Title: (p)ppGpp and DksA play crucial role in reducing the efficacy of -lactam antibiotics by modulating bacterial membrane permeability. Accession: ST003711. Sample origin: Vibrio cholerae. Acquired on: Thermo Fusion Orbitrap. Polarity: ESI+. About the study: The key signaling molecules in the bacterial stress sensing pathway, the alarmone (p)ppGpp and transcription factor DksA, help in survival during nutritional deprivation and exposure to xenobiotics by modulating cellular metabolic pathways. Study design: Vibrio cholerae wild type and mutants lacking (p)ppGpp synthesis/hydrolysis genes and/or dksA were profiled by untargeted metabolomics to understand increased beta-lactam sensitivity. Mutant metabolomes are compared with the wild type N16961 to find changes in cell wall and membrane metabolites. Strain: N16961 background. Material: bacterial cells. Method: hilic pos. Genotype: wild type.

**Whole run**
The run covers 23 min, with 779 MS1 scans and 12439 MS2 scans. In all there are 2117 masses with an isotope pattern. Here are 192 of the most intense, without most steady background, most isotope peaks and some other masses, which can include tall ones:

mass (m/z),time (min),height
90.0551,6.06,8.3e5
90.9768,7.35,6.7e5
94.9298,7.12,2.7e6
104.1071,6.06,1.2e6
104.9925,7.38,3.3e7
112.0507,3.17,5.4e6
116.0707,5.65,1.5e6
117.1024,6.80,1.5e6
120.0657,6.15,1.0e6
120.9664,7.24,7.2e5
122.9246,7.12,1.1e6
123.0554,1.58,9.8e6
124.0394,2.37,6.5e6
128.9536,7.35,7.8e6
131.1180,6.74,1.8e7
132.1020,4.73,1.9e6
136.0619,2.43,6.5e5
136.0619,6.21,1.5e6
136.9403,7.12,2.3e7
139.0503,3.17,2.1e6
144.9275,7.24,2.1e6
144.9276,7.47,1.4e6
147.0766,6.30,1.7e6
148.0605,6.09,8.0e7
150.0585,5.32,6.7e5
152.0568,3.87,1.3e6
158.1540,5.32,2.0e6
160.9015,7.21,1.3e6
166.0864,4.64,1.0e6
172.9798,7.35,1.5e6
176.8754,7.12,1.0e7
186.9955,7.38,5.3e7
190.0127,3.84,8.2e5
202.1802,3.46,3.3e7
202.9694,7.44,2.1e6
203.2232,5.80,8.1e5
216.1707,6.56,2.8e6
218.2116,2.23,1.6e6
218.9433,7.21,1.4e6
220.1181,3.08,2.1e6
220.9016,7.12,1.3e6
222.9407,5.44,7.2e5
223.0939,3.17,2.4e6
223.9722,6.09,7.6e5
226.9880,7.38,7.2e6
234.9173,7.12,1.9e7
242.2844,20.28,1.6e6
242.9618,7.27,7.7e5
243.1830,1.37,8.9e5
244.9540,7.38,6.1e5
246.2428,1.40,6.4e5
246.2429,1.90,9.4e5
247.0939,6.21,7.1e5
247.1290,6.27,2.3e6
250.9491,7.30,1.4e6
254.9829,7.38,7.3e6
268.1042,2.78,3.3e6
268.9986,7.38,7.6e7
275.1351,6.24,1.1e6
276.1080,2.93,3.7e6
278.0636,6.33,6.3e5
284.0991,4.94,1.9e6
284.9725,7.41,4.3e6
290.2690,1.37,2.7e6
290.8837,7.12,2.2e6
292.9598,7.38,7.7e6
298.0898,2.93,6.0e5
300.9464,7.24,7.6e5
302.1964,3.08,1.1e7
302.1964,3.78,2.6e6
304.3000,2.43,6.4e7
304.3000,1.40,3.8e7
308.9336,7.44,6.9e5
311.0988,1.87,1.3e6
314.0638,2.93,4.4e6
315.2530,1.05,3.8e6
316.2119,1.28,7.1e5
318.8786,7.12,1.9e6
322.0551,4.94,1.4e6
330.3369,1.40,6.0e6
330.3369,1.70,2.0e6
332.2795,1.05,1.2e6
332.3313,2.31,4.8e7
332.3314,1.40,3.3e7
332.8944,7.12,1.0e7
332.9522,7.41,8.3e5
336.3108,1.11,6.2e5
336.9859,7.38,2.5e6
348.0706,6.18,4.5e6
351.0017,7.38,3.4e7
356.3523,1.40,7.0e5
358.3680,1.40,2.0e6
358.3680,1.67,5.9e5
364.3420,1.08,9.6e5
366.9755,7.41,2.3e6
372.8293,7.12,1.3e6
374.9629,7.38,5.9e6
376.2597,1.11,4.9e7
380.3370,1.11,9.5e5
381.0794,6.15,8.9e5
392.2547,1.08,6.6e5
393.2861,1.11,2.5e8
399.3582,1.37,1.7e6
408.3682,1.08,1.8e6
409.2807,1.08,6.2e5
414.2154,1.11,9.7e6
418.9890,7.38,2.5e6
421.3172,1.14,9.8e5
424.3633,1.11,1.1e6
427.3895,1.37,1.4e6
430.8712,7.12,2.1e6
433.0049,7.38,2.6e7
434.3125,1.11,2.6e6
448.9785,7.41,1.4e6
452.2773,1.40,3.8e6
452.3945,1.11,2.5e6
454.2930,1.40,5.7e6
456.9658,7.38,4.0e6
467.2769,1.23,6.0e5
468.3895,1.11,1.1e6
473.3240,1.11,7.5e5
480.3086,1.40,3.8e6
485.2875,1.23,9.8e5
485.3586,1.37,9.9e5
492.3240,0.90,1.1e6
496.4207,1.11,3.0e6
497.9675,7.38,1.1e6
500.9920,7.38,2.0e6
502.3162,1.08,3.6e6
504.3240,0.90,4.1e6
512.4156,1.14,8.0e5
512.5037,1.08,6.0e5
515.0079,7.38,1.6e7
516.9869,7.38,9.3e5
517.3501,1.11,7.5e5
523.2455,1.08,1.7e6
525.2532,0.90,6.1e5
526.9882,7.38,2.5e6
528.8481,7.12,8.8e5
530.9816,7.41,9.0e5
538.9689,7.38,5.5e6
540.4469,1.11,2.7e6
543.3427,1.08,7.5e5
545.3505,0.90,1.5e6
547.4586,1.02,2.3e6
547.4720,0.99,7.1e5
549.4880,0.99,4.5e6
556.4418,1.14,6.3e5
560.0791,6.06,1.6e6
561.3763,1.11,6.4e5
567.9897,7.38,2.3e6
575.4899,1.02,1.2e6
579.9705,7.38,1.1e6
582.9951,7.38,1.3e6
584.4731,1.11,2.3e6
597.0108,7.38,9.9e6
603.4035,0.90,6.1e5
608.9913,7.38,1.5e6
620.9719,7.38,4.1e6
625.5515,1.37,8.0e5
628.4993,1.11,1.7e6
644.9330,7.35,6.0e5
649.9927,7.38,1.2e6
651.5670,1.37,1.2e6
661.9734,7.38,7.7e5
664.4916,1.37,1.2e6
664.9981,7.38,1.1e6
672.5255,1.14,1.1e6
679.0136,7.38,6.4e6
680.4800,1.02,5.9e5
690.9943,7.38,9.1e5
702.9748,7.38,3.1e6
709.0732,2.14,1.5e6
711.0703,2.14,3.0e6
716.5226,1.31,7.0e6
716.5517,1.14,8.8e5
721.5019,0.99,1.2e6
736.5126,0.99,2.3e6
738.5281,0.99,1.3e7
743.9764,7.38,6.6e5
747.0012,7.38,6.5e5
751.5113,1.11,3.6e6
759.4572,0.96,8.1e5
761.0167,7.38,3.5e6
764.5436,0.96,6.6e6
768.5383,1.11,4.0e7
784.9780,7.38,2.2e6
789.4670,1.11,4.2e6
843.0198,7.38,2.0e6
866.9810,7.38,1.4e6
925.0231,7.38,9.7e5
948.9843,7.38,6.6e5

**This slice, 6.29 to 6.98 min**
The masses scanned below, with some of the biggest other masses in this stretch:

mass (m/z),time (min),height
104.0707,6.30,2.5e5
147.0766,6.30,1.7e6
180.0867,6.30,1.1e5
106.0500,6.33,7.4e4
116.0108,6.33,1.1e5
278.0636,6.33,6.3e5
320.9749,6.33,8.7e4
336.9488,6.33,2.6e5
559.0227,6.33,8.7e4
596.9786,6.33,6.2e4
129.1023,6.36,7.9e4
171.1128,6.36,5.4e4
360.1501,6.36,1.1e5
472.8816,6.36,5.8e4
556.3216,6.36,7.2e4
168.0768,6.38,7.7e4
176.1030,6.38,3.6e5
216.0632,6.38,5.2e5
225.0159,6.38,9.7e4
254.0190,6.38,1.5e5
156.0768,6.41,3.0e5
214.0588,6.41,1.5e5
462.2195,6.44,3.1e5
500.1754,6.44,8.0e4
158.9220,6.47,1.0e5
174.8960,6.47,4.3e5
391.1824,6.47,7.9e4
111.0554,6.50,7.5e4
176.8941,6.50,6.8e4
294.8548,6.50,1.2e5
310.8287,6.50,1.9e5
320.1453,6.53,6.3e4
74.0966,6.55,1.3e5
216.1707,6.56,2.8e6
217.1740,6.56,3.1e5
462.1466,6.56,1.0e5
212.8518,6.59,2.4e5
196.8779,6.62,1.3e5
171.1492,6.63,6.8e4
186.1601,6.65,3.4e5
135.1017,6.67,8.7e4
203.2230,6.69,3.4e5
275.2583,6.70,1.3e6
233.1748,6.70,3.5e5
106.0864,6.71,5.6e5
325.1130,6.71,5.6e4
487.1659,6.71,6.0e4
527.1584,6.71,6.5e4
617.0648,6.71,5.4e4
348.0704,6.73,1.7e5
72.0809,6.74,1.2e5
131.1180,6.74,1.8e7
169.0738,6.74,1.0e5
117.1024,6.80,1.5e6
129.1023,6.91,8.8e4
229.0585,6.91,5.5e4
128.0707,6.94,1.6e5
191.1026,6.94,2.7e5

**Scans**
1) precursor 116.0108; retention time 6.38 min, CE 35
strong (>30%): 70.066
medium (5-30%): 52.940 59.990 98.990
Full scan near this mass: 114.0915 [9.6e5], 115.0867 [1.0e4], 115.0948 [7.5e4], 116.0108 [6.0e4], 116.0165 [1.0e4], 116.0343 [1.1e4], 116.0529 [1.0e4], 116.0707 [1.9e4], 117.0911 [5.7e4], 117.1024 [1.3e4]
Tentative composition C5H3NNaO+. This ion alone may not settle the call. Much of the strong signal is not assigned to this ion. The spectrum may be mixed.

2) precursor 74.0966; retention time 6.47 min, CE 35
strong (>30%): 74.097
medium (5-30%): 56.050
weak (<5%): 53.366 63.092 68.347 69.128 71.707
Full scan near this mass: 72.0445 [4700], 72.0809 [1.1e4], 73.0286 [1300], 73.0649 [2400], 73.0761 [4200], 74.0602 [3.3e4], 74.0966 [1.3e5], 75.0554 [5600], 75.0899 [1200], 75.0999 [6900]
Ion formula C4H12N+; adduct and structure open. A better scan would help confirm this.

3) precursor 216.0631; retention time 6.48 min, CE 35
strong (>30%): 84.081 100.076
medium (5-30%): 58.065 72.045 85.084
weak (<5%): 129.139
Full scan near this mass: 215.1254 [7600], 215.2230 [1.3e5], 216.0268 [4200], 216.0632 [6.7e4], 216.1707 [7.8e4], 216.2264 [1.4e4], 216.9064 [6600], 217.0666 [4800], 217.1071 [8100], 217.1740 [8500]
C5H15NO6P+; most likely C5H14NO6P as [M+H]+. No structure assigned. The spectrum may be mixed.
Chance of each structure for C5H14NO6P [M+H]+: CC(NCCOP(=O)(O)O)C(O)O (38%); glycerol-3-phosphoethanolamine, NCCOP(=O)(O)OCC(O)CO (19%); glycerylphosphorylethanolamine, O=P(O)(O)N(CCO)CC(O)CO (3%); something else (40%)
Peaks: 100.076: C5H10NO+; 84.081: C5H10N+; 72.045: C3H6NO+; 58.065: C3H8N+

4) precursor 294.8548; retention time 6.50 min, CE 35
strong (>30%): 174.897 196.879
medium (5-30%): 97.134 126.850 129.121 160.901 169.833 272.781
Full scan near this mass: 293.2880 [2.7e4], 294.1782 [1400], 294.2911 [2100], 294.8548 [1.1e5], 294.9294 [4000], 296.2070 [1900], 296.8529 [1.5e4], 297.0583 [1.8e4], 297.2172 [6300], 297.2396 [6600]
Likely inorganic or metal-containing ion.

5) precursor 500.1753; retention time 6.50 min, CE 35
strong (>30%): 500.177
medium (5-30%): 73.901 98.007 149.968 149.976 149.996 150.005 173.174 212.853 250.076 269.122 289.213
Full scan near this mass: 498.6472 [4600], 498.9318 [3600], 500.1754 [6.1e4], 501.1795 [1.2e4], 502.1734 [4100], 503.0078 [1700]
Ion formula C18H31KN5O9+; adduct and structure open. This ion alone may not settle the call.

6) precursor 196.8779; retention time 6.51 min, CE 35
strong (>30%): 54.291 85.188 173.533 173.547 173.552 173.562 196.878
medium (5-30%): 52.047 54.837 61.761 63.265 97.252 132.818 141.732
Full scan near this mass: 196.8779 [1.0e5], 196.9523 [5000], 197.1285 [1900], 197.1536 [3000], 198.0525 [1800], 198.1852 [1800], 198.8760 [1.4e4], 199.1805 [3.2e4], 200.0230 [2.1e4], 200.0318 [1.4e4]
Likely inorganic or metal-containing ion. A better scan would help confirm this.

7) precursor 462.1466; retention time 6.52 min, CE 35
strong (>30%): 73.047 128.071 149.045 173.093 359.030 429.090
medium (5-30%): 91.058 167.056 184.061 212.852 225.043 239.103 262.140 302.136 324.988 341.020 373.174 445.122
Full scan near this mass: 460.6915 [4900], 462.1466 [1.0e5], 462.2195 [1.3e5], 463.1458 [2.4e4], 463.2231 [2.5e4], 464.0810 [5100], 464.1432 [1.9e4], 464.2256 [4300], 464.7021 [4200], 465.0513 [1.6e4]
Likely siloxane background ion. The spectrum may be mixed.

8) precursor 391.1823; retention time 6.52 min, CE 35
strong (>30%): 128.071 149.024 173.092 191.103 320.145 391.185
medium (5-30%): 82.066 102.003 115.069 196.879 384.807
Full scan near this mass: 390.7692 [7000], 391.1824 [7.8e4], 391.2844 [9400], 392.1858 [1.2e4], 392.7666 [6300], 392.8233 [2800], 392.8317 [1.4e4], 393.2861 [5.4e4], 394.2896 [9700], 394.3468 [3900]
[M+H]+ of C15H26N4O8; a weak lead is alanyl-gamma-glutamyl-meso-diaminopimelic acid, CC(N)C(=O)NC(CCC(=O)NC(CCCC(N)C(=O)O)C(=O)O)C(=O)O or something close to it.
Peaks: 391.185: precursor; 191.103: C7H15N2O4+; 173.092: C7H13N2O3+; 149.024: C8H5O3+; 128.071: C6H10NO2+; 82.066: C5H8N+

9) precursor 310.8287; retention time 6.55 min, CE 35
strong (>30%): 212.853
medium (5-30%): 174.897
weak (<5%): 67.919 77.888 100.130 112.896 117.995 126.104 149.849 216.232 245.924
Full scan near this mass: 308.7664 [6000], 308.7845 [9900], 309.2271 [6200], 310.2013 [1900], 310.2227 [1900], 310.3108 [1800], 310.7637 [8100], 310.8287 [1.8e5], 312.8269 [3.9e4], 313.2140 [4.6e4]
Likely inorganic or metal-containing ion. A better scan would help confirm this.

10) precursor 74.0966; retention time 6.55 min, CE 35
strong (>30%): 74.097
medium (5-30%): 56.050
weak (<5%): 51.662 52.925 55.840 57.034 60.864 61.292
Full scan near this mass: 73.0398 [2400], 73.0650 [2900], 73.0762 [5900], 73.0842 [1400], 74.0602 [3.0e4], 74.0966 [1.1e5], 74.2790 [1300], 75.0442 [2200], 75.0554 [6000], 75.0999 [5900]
Tentative composition C4H12N+.

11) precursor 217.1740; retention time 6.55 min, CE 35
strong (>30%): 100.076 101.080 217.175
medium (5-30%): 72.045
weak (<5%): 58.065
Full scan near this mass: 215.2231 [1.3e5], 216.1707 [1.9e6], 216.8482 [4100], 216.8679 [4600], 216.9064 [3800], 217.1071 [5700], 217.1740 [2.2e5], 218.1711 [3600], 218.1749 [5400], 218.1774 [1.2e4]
[M+H]+ of C10H21N3O2; best candidate, uncertain: N-[3-(3-acetamidopropylamino)propyl]acetamide, CC(=O)NCCCNCCCNC(C)=O. The selected precursor is its M+1 isotope peak.

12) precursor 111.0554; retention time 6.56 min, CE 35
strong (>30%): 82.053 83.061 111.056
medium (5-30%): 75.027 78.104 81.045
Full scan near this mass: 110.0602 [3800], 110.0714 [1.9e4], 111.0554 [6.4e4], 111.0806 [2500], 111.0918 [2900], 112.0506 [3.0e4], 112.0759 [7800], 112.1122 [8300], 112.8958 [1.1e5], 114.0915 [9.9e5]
Likely Imidazole-4-acetaldehyde, O=CCc1c[nH]cn1 (C5H6N2O, [M+H]+).
Chance of each structure for C5H6N2O [M+H]+: Imidazole-4-acetaldehyde, O=CCc1c[nH]cn1 (82%); something else (18%)
Peaks: 111.056: precursor; 83.061: C4H7N2+ (loss of CO); 81.045: C4H5N2+ (loss of CH2O)

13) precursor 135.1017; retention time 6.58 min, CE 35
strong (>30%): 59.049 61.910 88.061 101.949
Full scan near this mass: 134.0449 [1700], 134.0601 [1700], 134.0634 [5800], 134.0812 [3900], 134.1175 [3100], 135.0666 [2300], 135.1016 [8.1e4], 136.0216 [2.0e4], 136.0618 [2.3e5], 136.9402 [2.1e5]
C6H15O3+; most likely C6H14O3 as [M+H]+. No structure assigned. Much of the strong signal is not assigned to this ion.

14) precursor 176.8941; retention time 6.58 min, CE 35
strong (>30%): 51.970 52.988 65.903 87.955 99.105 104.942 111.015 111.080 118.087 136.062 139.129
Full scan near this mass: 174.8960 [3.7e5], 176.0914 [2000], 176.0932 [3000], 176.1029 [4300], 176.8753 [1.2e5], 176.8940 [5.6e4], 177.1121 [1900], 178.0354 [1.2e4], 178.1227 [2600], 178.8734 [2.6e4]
Tentative composition C3Cl2NaOS+. A better scan would help confirm this. Much of the strong signal is not assigned to this ion. The spectrum may be mixed.

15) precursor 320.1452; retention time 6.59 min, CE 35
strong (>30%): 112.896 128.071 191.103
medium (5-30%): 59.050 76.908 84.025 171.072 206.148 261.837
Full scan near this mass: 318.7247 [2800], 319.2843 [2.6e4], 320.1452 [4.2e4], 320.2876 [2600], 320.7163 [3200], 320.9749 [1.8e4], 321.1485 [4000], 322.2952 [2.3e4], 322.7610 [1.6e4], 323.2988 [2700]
[M+H]+ of C12H21N3O7; best candidate, uncertain: gamma-glutamyl-meso-diaminopimelic acid, NC(CCCC(NC(=O)CCC(N)C(=O)O)C(=O)O)C(=O)O. A better scan would help confirm this.
Chance of each structure for C12H21N3O7 [M+H]+: gamma-glutamyl-meso-diaminopimelic acid, NC(CCCC(NC(=O)CCC(N)C(=O)O)C(=O)O)C(=O)O (51%); something else (49%)
Peaks: 191.103: C7H15N2O4+; 128.071: C6H10NO2+; 59.050: C3H7O+

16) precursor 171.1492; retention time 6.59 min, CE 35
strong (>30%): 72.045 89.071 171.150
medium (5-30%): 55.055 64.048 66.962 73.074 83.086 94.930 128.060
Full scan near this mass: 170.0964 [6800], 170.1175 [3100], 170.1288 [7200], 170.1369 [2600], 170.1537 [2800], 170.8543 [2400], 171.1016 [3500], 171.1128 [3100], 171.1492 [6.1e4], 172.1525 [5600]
C9H19N2O+; most likely C9H18N2O as [M+H]+. No structure assigned.
Chance of each structure for C9H18N2O [M+H]+: 3-Cyclohexyl-1,1-dimethylurea, CN(C)C(=O)NC1CCCCC1 (13%); something else (87%)
Peaks: 171.150: precursor; 89.071: C3H9N2O+ (loss of C6H10); 83.086: C6H11+ (loss of C3H8N2O); 72.045: C3H6NO+ (loss of C6H13N); 55.055: C4H7+

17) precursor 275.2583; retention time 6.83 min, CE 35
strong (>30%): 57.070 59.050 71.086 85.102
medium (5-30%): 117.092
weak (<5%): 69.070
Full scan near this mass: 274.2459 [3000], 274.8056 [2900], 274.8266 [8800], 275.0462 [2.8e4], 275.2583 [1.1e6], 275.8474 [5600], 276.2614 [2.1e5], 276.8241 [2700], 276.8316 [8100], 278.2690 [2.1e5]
C16H35O3+; most likely C16H34O3 as [M+H]+. No structure assigned.
Chance of each structure for C16H34O3 [M+H]+: 1-(1-decoxypropan-2-yloxy)propan-2-ol, CCCCCCCCCCOCC(C)OCC(C)O (11%); CC(C)CCCC(C)CCOCC(C)OCC(C)O (in silico) (8%); something else (81%)
Peaks: 117.092: C6H13O2+; 85.102: C6H13+; 71.086: C5H11+; 69.070: C5H9+; 59.050: C3H7O+; 57.070: C4H9+

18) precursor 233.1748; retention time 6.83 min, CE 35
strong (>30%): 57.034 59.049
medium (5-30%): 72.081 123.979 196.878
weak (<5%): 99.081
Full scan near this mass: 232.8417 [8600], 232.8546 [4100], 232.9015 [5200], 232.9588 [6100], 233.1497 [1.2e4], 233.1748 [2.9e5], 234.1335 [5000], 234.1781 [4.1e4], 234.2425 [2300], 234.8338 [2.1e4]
Ion formula C12H25O4+; adduct and structure open.
Chance of each structure: Tetrapropylene glycol, CC(O)COC(C)COC(C)COC(C)CO as [M+H-H2O]+ (4%); CC(O)COC(C)COCC(C)OCC(C)O as [M+H-H2O]+ (3%); CC=COCC(C)OCC(C)OCC(C)O as [M+H]+ (3%); something else (90%)
Peaks: 99.081: C6H11O+; 59.049: C3H7O+; 57.034: C3H5O+

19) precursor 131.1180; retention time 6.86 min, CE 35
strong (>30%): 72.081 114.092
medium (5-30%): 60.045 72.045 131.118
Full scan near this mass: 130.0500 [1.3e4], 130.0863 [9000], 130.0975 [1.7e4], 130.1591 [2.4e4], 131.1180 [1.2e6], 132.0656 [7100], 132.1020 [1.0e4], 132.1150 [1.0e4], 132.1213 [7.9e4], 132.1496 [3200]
[M+H]+, C6H14N2O, CC(=O)NCCCCN, N-acetylputrescine [level 2].
Peaks: 131.118: precursor; 114.092: C6H12NO+ (loss of NH3); 72.081: C4H10N+ from *CCCCN; 72.045: C3H6NO+ (loss of C3H9N); 60.045: C2H6NO+ (loss of C4H9N)

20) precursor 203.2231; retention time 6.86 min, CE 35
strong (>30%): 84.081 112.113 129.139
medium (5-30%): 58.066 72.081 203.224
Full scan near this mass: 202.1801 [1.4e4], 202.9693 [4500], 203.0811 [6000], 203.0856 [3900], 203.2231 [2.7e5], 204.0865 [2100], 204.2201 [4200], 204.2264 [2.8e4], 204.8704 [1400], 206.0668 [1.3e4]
[M+H]+, C10H26N4, NCCCNCCCCNCCCN, Spermine [level 2].
Peaks: 203.224: precursor; 129.139: C7H17N2+ from *CCCCNCCCN; 84.081: C5H10N+; 72.081: C4H10N+; 58.066: C3H8N+

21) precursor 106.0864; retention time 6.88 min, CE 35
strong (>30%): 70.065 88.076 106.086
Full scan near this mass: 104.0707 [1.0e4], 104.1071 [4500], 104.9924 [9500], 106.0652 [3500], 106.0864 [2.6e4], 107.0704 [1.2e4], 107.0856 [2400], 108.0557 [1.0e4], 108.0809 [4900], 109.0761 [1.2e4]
C4H11NO2, seen as [M+H]+; assigned to Diethanolamine, OCCNCCO.
Chance of each structure for C4H11NO2 [M+H]+: Diethanolamine, OCCNCCO (95%); something else (5%)
Peaks: 106.086: precursor; 88.076: C4H10NO+ (loss of H2O); 70.065: C4H8N+ (loss of 2 H2O)

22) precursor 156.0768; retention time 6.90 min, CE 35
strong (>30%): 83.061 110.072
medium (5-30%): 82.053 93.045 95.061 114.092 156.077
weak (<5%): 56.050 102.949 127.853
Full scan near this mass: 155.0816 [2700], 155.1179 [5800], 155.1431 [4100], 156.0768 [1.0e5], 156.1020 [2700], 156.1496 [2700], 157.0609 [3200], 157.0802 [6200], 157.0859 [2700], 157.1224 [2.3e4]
Putatively histidine (C6H9N3O2, [M+H]+): NC(Cc1cnc[nH]1)C(=O)O.
Peaks: 156.077: precursor; 110.072: C5H8N3+ histidine immonium; 95.061: C5H7N2+ (loss of CH3NO2); 93.045: C5H5N2+ (loss of CH5NO2); 83.061: C4H7N2+ from *Cc1cnc[nH]1

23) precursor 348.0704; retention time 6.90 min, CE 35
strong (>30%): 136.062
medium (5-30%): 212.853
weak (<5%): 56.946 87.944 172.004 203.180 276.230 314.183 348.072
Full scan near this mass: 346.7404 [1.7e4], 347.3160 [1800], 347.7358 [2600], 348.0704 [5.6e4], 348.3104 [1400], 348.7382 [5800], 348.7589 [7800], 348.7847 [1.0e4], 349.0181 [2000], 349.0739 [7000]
Ion formula C10H15N5O7P+; adduct and structure open.
Peaks: 348.072: precursor; 136.062: C5H6N5+

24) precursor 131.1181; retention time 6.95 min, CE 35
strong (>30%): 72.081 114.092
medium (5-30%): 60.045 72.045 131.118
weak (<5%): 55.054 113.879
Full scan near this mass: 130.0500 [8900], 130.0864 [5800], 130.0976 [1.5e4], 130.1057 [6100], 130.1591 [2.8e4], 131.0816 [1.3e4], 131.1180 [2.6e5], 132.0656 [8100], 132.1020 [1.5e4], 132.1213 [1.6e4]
Putatively N-acetylputrescine (C6H14N2O, [M+H]+): CC(=O)NCCCCN.
Peaks: 131.118: precursor; 114.092: C6H12NO+ (loss of NH3); 72.081: C4H10N+ from *CCCCN; 72.045: C3H6NO+ (loss of C3H9N); 60.045: C2H6NO+ (loss of C4H9N); 55.054: C4H7+ (loss of C2H8N2O)

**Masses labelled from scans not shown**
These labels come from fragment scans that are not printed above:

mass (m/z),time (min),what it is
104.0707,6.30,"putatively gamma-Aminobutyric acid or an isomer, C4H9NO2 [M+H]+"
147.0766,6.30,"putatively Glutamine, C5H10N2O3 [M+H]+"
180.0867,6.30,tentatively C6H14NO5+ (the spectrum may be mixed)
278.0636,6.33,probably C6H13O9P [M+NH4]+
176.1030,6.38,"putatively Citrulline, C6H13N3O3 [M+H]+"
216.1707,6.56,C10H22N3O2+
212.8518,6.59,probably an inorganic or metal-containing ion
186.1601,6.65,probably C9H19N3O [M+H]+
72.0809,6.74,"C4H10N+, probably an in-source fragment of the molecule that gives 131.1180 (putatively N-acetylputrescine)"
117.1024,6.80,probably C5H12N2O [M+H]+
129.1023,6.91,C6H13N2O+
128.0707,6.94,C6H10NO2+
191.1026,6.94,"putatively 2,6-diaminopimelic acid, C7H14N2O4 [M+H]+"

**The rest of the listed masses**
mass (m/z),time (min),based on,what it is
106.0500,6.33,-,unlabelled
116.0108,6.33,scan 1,tentatively C5H3NNaO+ (the spectrum may be mixed)
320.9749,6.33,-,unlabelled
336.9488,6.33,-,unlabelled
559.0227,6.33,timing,probably [2M+K]+ of the molecule that gives 278.0636 (C6H13O9P)
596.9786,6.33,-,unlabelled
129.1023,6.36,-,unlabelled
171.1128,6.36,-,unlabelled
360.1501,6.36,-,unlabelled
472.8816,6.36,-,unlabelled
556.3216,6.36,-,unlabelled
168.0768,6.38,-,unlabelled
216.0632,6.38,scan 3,probably C5H14NO6P [M+H]+ (the spectrum may be mixed)
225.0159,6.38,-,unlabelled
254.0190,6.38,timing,probably [M+K]+ of the molecule that gives 216.0632 (C5H14NO6P)
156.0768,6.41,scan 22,"putatively histidine, C6H9N3O2 [M+H]+"
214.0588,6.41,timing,probably [M+K]+ of the molecule that gives 176.1030 (putatively Citrulline)
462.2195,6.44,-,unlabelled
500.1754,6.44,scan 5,probably C18H31KN5O9+
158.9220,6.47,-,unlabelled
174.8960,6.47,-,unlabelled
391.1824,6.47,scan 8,"tentatively alanyl-gamma-glutamyl-meso-diaminopimelic acid or an isomer, C15H26N4O8 [M+H]+"
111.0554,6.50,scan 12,"likely Imidazole-4-acetaldehyde, C5H6N2O [M+H]+"
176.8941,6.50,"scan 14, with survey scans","probably an isotope peak of 174.8960, and not the ion that its scan alone suggests"
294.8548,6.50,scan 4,probably an inorganic or metal-containing ion
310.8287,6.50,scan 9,probably an inorganic or metal-containing ion
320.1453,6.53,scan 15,"tentatively gamma-glutamyl-meso-diaminopimelic acid, C12H21N3O7 [M+H]+"
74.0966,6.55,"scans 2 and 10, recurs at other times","probably C4H12N+ (perhaps background, or a peak's tail)"
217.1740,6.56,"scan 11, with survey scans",probably an isotope peak of 216.1707
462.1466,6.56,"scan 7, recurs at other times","probably a siloxane background ion (perhaps background, or a peak's tail)"
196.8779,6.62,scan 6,probably an inorganic or metal-containing ion
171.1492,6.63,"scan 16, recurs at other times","probably C9H18N2O [M+H]+ (perhaps background, or a peak's tail)"
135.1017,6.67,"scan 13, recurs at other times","probably C6H14O3 [M+H]+ (the spectrum may be mixed) (perhaps background, or a peak's tail)"
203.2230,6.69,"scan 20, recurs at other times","putatively Spermine, C10H26N4 [M+H]+ (perhaps background, or a peak's tail)"
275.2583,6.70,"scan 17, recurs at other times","probably C16H34O3 [M+H]+ (perhaps background, or a peak's tail)"
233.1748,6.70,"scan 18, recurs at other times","C12H25O4+ (perhaps background, or a peak's tail)"
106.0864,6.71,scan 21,"Diethanolamine, C4H11NO2 [M+H]+, usually a lab contaminant"
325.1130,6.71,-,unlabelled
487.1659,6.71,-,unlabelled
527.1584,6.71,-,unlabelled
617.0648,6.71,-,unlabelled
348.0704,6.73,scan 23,C10H15N5O7P+
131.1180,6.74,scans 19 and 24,"putatively N-acetylputrescine, C6H14N2O [M+H]+"
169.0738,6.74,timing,probably [M+K]+ of the molecule that gives 131.1180 (putatively N-acetylputrescine)
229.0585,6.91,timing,"probably [M+K]+ of the molecule that gives 191.1026 (putatively 2,6-diaminopimelic acid)"

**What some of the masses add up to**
- At 6.33 min, 2 masses probably come from one molecule, C6H13O9P: 278.0636 [M+NH4]+ and 559.0227 [2M+K]+.
- At 6.38 min, 2 masses probably come from one molecule, putatively Citrulline (C6H13N3O3): 176.1030 [M+H]+ and 214.0588 [M+K]+.
- At 6.38 min, 2 masses probably come from one molecule, C5H14NO6P: 216.0632 [M+H]+ and 254.0190 [M+K]+.
- At 6.74 min, 3 masses probably come from one molecule, putatively N-acetylputrescine (C6H14N2O): 131.1180 [M+H]+, 169.0738 [M+K]+ and 72.0809 fragment.
- At 6.94 min, 2 masses probably come from one molecule, putatively 2,6-diaminopimelic acid (C7H14N2O4): 191.1026 [M+H]+ and 229.0585 [M+K]+.